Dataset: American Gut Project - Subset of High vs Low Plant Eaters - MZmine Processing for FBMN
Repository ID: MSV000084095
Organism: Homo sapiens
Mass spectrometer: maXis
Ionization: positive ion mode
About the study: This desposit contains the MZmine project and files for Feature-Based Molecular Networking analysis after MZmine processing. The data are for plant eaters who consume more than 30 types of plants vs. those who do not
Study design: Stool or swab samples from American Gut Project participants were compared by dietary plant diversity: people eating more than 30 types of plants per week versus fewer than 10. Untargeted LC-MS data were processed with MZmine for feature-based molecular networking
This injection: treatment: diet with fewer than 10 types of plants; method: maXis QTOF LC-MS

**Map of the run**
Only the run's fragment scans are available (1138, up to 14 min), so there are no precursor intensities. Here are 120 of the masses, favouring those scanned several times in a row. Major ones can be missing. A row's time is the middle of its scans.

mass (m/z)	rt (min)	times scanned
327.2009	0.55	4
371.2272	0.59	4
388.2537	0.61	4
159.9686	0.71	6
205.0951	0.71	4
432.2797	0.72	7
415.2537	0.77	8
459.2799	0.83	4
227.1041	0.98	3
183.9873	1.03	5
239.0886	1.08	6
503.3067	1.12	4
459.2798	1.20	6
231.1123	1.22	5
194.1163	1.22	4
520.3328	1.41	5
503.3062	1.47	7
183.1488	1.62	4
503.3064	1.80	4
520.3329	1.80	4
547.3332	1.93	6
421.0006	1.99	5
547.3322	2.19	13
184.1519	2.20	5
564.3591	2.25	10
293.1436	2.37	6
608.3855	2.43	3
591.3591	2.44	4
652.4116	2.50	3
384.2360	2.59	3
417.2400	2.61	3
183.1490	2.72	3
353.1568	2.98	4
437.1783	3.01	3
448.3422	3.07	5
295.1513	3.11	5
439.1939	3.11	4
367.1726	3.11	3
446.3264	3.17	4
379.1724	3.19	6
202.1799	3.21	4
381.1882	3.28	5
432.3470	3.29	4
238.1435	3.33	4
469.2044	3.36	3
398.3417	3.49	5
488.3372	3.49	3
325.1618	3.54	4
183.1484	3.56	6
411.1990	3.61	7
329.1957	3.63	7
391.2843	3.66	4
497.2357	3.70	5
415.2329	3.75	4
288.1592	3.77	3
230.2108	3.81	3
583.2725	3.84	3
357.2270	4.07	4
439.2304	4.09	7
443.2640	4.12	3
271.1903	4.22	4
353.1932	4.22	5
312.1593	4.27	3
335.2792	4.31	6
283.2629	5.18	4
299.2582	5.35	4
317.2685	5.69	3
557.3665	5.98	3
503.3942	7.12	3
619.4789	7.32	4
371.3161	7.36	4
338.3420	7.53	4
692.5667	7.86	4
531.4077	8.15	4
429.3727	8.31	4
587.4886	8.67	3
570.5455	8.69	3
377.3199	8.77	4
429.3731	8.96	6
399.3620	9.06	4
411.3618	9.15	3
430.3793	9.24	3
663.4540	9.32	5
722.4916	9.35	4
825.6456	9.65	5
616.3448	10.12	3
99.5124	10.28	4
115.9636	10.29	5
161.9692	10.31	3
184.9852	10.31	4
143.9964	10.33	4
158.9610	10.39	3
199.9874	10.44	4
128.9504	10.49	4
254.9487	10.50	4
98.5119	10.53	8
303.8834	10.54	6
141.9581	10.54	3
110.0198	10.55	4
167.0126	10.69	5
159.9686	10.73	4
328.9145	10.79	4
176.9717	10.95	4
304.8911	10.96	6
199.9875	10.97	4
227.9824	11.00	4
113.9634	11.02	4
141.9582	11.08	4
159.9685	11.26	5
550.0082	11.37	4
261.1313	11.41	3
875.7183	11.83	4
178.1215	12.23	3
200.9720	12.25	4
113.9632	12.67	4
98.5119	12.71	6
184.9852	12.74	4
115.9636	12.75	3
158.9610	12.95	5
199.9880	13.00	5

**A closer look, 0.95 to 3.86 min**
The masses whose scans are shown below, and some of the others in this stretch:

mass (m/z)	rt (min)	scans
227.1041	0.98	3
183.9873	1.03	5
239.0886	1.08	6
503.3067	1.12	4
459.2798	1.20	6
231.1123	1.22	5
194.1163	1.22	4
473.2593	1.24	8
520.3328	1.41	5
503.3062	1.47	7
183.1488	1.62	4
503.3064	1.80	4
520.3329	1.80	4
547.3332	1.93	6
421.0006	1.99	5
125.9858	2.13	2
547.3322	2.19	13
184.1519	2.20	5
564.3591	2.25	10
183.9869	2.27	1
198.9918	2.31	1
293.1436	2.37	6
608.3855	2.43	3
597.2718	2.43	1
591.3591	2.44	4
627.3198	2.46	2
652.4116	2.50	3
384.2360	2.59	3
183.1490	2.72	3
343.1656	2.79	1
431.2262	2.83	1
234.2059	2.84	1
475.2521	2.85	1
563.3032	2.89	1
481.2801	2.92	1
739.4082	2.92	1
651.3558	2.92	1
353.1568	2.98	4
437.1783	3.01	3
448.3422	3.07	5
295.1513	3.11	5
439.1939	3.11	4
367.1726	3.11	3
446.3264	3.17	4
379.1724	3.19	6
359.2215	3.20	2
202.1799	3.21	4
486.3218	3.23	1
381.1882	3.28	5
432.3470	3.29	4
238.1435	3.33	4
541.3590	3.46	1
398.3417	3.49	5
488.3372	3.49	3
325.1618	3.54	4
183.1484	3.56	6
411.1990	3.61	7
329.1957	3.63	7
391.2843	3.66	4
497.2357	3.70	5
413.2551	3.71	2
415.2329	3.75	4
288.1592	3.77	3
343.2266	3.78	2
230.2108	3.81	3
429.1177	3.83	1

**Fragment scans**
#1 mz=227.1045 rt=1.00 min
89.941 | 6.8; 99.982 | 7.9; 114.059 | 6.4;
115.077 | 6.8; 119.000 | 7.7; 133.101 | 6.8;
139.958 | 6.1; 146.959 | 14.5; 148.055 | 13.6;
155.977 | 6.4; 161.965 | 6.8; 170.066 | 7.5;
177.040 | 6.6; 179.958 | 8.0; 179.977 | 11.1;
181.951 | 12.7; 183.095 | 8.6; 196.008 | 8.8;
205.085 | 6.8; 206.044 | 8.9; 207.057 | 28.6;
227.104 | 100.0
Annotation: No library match. No formula scored well. Small ions: 133.101 C10H13+.

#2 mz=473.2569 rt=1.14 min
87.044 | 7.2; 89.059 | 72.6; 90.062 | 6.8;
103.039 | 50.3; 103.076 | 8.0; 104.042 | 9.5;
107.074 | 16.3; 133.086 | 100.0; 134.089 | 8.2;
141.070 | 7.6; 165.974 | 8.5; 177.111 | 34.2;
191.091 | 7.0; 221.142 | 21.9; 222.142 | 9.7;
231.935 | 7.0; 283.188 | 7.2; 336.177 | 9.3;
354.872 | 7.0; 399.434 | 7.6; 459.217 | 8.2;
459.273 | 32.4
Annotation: Ion formula probably C20H41O12+.
Assigned peaks:
- 191.091: C8H15O5+
- 177.111: C8H17O4+
- 141.070: C11H9+
- 133.086: C6H13O3+
- 103.076: C5H11O2+
- 103.039: C4H7O3+
- 89.059: C4H9O2+
- 87.044: C4H7O2+

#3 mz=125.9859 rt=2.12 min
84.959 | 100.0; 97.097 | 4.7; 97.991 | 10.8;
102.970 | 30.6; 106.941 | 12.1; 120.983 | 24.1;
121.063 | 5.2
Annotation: Reads as calcium adduct ion (CaC3H4NO2+).

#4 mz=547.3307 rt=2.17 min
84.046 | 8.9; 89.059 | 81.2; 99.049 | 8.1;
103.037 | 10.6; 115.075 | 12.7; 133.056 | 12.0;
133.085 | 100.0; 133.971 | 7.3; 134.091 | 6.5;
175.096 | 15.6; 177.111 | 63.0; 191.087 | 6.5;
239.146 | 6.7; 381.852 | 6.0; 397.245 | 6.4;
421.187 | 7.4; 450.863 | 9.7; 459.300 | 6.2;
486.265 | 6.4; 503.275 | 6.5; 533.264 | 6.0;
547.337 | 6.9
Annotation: Likely dodecaethylene glycol, OCCOCCOCCOCCOCCOCCOCCOCCOCCOCCOCCOCCO (C24H50O13, [M+H]+). Class: Organooxygen compounds.
Chance of each structure for C24H50O13 [M+H]+:
- dodecaethylene glycol, OCCOCCOCCOCCOCCOCCOCCOCCOCCOCCOCCOCCO 0.83
- OCCOCCOCCOCCOCCOCCCCOCCOCCOCCOCCOCCOO 0.05
- other 0.12
Assigned peaks:
- 547.337: precursor
- 177.111: C8H17O4+
- 175.096: C8H15O4+
- 133.085: C6H13O3+
- 115.075: C6H11O2+
- 89.059: C4H9O2+

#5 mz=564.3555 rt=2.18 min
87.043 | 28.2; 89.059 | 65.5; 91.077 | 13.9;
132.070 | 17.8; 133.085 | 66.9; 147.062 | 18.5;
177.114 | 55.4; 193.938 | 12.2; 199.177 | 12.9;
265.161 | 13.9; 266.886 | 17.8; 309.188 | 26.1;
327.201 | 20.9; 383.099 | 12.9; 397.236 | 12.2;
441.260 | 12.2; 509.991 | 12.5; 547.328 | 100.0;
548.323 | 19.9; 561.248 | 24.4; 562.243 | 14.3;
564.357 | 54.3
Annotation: Comes out with scan 4, and together they fit one molecule, C24H50O13, as [M+H]+ there and [M+NH4]+ here. That would make the ion C24H54NO13+.
Assigned peaks:
- 564.357: precursor
- 547.328: C24H51O13+ loss of NH3
- 327.201: C14H31O8+
- 309.188: C14H29O7+
- 177.114: C11H15NO+•
- 133.085: C6H13O3+
- 89.059: C4H9O2+
- 87.043: C4H7O2+

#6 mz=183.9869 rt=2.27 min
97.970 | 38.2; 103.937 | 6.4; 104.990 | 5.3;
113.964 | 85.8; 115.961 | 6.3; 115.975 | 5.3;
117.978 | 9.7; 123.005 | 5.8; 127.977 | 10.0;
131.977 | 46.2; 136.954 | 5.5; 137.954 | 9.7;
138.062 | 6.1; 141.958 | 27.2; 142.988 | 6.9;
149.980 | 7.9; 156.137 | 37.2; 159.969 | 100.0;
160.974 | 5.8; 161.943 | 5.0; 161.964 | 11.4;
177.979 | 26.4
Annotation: Likely inorganic or metal-containing ion.

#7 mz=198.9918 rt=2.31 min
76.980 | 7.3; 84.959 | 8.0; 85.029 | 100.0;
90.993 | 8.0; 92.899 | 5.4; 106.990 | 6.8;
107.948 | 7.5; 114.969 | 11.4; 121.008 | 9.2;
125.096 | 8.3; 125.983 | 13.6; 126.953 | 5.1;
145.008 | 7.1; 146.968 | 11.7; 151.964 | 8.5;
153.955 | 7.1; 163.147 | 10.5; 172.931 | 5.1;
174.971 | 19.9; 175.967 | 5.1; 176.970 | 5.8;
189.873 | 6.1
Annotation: Likely inorganic or metal-containing ion.

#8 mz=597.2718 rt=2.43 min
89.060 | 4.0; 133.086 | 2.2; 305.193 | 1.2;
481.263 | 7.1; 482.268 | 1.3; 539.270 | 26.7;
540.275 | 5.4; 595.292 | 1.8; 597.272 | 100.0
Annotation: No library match. No formula scored well. Small ions: 133.086 C6H13O3+, 89.060 C4H9O2+. Commonly read as 89.060 (polyethylene glycol unit), though other structures fit.

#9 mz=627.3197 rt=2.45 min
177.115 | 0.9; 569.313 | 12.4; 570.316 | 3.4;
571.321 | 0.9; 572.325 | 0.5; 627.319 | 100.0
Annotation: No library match. No formula scored well.

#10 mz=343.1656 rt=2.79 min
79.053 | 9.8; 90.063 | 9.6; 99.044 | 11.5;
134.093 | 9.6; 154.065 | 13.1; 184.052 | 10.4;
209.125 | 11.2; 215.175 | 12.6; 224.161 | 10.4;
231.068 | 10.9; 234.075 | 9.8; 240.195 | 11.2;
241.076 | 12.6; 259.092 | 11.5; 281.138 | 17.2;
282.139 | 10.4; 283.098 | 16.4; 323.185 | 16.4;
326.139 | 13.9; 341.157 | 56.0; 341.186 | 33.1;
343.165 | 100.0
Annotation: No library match. No formula scored well. Losses from the precursor: NH3 to 326.139. Small ions: 99.044 C5H7O2+.

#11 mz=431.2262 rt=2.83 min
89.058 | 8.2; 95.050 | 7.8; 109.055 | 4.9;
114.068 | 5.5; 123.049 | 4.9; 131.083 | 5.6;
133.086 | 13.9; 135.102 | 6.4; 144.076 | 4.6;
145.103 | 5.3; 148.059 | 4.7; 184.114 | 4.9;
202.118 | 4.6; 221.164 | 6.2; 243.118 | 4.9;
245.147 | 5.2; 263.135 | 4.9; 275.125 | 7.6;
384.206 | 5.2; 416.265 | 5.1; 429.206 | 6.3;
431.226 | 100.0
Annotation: Ion formula probably C19H36NaO9+. This ion alone may not settle the call.

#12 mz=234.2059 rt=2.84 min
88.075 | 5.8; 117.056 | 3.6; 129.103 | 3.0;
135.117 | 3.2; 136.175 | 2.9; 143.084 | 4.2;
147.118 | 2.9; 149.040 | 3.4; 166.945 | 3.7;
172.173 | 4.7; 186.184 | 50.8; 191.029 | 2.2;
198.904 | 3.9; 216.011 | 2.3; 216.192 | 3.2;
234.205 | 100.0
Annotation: C12H28NO3+; most likely C12H27NO3 as [M+H]+. No structure assigned. A better scan would help confirm this.
Chance of each structure for C12H27NO3 [M+H]+:
- N,N-bis(2-hydroxyethyl)octan-1-amine oxide, CCCCCCCC[N+]([O-])(CCO)CCO 0.48
- CCCCC(CC)C[N+]([O-])(CCO)CCO (in silico) 0.03
- other 0.49
Assigned peaks:
- 234.205: precursor
- 186.184: C11H24NO+ loss of CH4O2
- 135.117: C10H15+
- 88.075: C4H10NO+

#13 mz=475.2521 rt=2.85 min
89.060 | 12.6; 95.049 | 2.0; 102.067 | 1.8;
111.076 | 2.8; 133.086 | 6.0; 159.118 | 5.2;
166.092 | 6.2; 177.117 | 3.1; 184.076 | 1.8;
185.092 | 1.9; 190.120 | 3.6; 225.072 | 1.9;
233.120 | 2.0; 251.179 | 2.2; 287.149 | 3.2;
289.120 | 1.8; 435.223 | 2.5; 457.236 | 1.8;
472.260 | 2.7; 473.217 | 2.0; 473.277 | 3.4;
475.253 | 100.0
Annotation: Ion formula probably C21H40NaO10+. This ion alone may not settle the call.

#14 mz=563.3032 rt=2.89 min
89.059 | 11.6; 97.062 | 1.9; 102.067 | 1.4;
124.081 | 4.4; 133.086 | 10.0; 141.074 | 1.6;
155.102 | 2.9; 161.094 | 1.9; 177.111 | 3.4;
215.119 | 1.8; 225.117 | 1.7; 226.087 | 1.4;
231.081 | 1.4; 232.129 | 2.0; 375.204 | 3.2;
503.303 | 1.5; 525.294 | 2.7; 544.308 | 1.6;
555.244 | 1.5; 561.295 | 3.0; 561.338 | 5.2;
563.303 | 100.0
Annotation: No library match. No formula scored well. Small ions: 133.086 C6H13O3+, 89.059 C4H9O2+. Commonly read as 133.086 (polyethylene glycol unit), 89.059 (polyethylene glycol unit), though other structures fit.

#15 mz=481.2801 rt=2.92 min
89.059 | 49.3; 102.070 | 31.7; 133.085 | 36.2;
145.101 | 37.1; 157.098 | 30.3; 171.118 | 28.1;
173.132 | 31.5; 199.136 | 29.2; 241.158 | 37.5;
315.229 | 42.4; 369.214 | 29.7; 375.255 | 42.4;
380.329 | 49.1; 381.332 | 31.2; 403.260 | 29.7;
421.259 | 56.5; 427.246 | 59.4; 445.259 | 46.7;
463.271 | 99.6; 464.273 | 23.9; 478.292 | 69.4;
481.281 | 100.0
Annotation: Ion formula probably C26H41O8+. A better scan would help confirm this.

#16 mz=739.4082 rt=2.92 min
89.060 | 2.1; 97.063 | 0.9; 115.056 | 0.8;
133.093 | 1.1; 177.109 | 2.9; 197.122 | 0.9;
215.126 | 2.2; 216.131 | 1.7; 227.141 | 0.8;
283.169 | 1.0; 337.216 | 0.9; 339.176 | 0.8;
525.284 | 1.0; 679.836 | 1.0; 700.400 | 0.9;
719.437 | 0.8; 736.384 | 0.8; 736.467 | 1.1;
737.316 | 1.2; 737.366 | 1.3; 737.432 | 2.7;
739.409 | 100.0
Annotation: Ion formula C33H64NaO16+; adduct and structure open. This ion alone may not settle the call.

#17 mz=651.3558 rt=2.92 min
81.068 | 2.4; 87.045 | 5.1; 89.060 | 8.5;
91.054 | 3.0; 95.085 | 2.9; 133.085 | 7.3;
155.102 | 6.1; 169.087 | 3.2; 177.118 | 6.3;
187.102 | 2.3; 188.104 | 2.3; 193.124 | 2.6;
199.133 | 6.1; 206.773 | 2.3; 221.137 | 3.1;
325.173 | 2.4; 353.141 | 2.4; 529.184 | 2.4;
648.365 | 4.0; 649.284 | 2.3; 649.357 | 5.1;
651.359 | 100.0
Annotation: Ion formula probably C29H56NaO14+. This ion alone may not settle the call.

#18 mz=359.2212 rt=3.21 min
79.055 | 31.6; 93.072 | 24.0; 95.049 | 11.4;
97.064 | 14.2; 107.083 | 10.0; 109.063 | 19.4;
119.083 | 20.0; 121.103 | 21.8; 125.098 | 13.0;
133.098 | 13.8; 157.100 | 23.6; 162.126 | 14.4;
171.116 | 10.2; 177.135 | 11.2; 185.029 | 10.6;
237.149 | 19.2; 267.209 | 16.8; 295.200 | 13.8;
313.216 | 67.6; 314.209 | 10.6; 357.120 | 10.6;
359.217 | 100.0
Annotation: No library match. No formula scored well. Losses from the precursor: CH2O2 to 313.216. Small ions: 171.116 C13H15+, 157.100 C12H13+, 95.049 C6H7O+, 79.055 C6H7+.

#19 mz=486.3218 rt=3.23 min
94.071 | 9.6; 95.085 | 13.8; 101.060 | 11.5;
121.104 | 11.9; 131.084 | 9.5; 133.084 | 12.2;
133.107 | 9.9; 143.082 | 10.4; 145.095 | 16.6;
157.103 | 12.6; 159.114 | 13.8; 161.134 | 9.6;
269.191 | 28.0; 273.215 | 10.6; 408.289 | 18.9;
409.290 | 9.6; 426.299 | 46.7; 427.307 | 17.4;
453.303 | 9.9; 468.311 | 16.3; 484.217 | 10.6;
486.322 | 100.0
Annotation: Ion formula C29H44NO5+; adduct and structure open.

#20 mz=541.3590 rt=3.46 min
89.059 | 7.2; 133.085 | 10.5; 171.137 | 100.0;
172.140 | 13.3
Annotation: Tentatively CCCCCCCC(=O)OCCOCCOCCOCCOCCOCCOCCOCCOCCO (C26H52O11, [M+H]+). Class: Fatty Acyls.
Chance of each structure for C26H52O11 [M+H]+:
- CCCCCCCC(=O)OCCOCCOCCOCCOCCOCCOCCOCCOCCO 0.52
- CCCCC(CC)C(=O)OCCOCCOCCOCCOCCOCCOCCOCCOCCO 0.14
- other 0.34
Assigned peaks:
- 171.137: C10H19O2+
- 133.085: C6H13O3+
- 89.059: C4H9O2+

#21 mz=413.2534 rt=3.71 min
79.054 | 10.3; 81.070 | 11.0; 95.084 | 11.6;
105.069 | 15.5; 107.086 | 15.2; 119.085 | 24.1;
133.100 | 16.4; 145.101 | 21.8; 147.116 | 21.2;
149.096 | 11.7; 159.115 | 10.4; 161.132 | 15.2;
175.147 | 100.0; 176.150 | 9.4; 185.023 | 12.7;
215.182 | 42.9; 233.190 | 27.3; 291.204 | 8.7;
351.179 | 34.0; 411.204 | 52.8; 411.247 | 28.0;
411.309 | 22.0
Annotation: C22H37O7+; most likely C22H36O7 as [M+H]+. No structure assigned.
Assigned peaks:
- 351.179: C19H27O6+
- 233.190: C16H25O+
- 175.147: C13H19+
- 161.132: C12H17+
- 149.096: C10H13O+
- 147.116: C11H15+
- 145.101: C11H13+
- 133.100: C10H13+
- 119.085: C9H11+
- 107.086: C8H11+
- 105.069: C8H9+
- 81.070: C6H9+
- 79.054: C6H7+

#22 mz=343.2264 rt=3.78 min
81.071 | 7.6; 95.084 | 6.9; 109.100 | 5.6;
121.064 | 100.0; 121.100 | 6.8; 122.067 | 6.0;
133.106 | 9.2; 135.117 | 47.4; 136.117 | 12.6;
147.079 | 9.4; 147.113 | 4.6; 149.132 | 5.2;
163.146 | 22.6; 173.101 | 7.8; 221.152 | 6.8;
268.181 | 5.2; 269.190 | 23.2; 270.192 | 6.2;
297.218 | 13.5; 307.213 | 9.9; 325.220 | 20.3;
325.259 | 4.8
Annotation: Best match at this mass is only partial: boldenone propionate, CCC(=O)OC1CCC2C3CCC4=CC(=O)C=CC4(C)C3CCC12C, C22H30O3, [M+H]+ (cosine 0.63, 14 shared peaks). Ranked ion formulas (unconfirmed): C22H31O3+, score 0.77. If C22H31O3+: fragment formulas: 269.190 C19H25O+, 221.152 C14H21O2+, 149.132 C11H17+, 135.117 C10H15+, 121.100 C9H13+, 121.064 C8H9O+, 81.071 C6H9+.

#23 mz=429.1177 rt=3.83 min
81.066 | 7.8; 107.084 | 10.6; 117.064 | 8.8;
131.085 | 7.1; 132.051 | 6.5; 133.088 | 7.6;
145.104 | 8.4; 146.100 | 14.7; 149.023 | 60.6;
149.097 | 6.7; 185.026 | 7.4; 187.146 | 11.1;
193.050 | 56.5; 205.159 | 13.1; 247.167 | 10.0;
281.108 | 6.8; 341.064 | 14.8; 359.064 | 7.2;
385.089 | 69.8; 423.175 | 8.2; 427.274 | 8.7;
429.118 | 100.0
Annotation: Ion formula probably C22H21O9+.

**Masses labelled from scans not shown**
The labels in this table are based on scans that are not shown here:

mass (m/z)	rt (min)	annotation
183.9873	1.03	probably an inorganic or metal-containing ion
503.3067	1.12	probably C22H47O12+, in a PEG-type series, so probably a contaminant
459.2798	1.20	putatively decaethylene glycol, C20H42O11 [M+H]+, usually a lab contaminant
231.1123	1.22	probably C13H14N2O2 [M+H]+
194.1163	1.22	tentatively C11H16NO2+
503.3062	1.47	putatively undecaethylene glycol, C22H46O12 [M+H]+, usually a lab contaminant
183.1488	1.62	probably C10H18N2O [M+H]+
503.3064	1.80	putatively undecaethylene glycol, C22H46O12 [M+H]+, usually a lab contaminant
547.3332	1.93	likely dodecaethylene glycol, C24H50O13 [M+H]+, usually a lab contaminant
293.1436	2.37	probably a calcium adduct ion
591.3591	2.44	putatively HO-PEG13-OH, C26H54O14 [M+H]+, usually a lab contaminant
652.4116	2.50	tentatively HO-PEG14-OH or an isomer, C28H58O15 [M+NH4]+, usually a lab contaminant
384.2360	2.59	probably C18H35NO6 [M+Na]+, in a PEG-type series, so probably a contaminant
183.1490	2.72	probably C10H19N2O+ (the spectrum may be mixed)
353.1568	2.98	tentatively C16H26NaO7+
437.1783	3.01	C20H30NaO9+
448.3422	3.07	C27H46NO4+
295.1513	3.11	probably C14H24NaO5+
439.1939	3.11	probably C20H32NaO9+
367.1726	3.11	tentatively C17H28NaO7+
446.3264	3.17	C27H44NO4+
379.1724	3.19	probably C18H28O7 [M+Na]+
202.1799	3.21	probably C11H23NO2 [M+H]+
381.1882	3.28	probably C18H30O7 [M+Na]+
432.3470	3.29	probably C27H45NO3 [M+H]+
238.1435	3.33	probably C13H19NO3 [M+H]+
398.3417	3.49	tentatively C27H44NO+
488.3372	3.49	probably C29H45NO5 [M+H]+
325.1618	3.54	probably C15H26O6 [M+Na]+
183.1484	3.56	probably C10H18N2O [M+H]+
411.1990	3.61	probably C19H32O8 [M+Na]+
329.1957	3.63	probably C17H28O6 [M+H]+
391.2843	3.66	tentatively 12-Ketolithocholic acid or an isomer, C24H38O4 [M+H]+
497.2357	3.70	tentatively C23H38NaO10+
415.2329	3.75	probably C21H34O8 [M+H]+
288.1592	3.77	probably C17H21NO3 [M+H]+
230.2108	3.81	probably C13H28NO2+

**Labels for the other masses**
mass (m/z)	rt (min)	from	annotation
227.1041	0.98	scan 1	unknown
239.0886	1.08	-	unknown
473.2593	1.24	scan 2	tentatively C20H41O12+
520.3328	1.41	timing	probably [M+NH4]+ of the molecule that gives 503.3062 (putatively undecaethylene glycol), usually a lab contaminant
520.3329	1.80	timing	probably [M+NH4]+ of the molecule that gives 503.3064 (putatively undecaethylene glycol), usually a lab contaminant
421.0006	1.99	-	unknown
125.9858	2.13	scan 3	probably a calcium adduct ion
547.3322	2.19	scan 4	likely dodecaethylene glycol, C24H50O13 [M+H]+, usually a lab contaminant
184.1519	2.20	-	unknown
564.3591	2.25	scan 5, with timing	probably [M+NH4]+ of the molecule that gives 547.3322 (likely dodecaethylene glycol), usually a lab contaminant
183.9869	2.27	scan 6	probably an inorganic or metal-containing ion
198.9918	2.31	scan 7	probably an inorganic or metal-containing ion
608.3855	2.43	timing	probably [M+NH4]+ of the molecule that gives 591.3591 (putatively HO-PEG13-OH), usually a lab contaminant
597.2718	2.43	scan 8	unknown
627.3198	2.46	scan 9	unknown
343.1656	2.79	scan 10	unknown
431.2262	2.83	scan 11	tentatively C19H36NaO9+
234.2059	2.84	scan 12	probably C12H27NO3 [M+H]+
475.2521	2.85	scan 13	tentatively C21H40NaO10+
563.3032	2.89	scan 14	unknown
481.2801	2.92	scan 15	tentatively C26H41O8+
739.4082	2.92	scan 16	probably C33H64NaO16+
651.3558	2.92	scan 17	tentatively C29H56NaO14+
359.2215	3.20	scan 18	unknown
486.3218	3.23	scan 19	probably C29H44NO5+
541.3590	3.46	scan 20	tentatively CCCCCCCC(=O)OCCOCCOCCOCCOCCOCCOCCOCCOCCO, C26H52O11 [M+H]+, usually a lab contaminant
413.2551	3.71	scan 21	probably C22H36O7 [M+H]+
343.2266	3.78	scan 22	unknown
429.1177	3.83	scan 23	tentatively C22H21O9+

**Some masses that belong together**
- At 1.47 min, 2 masses probably come from one molecule, putatively undecaethylene glycol (C22H46O12), usually a lab contaminant: 503.3062 [M+H]+ and 520.3328 [M+NH4]+.
- At 1.80 min, 2 masses probably come from one molecule, putatively undecaethylene glycol (C22H46O12), usually a lab contaminant: 503.3064 [M+H]+ and 520.3329 [M+NH4]+.
- At 2.19 min, 2 masses probably come from one molecule, likely dodecaethylene glycol (C24H50O13), usually a lab contaminant: 547.3322 [M+H]+ and 564.3591 [M+NH4]+.
- At 2.44 min, 2 masses probably come from one molecule, putatively HO-PEG13-OH (C26H54O14), usually a lab contaminant: 591.3591 [M+H]+ and 608.3855 [M+NH4]+.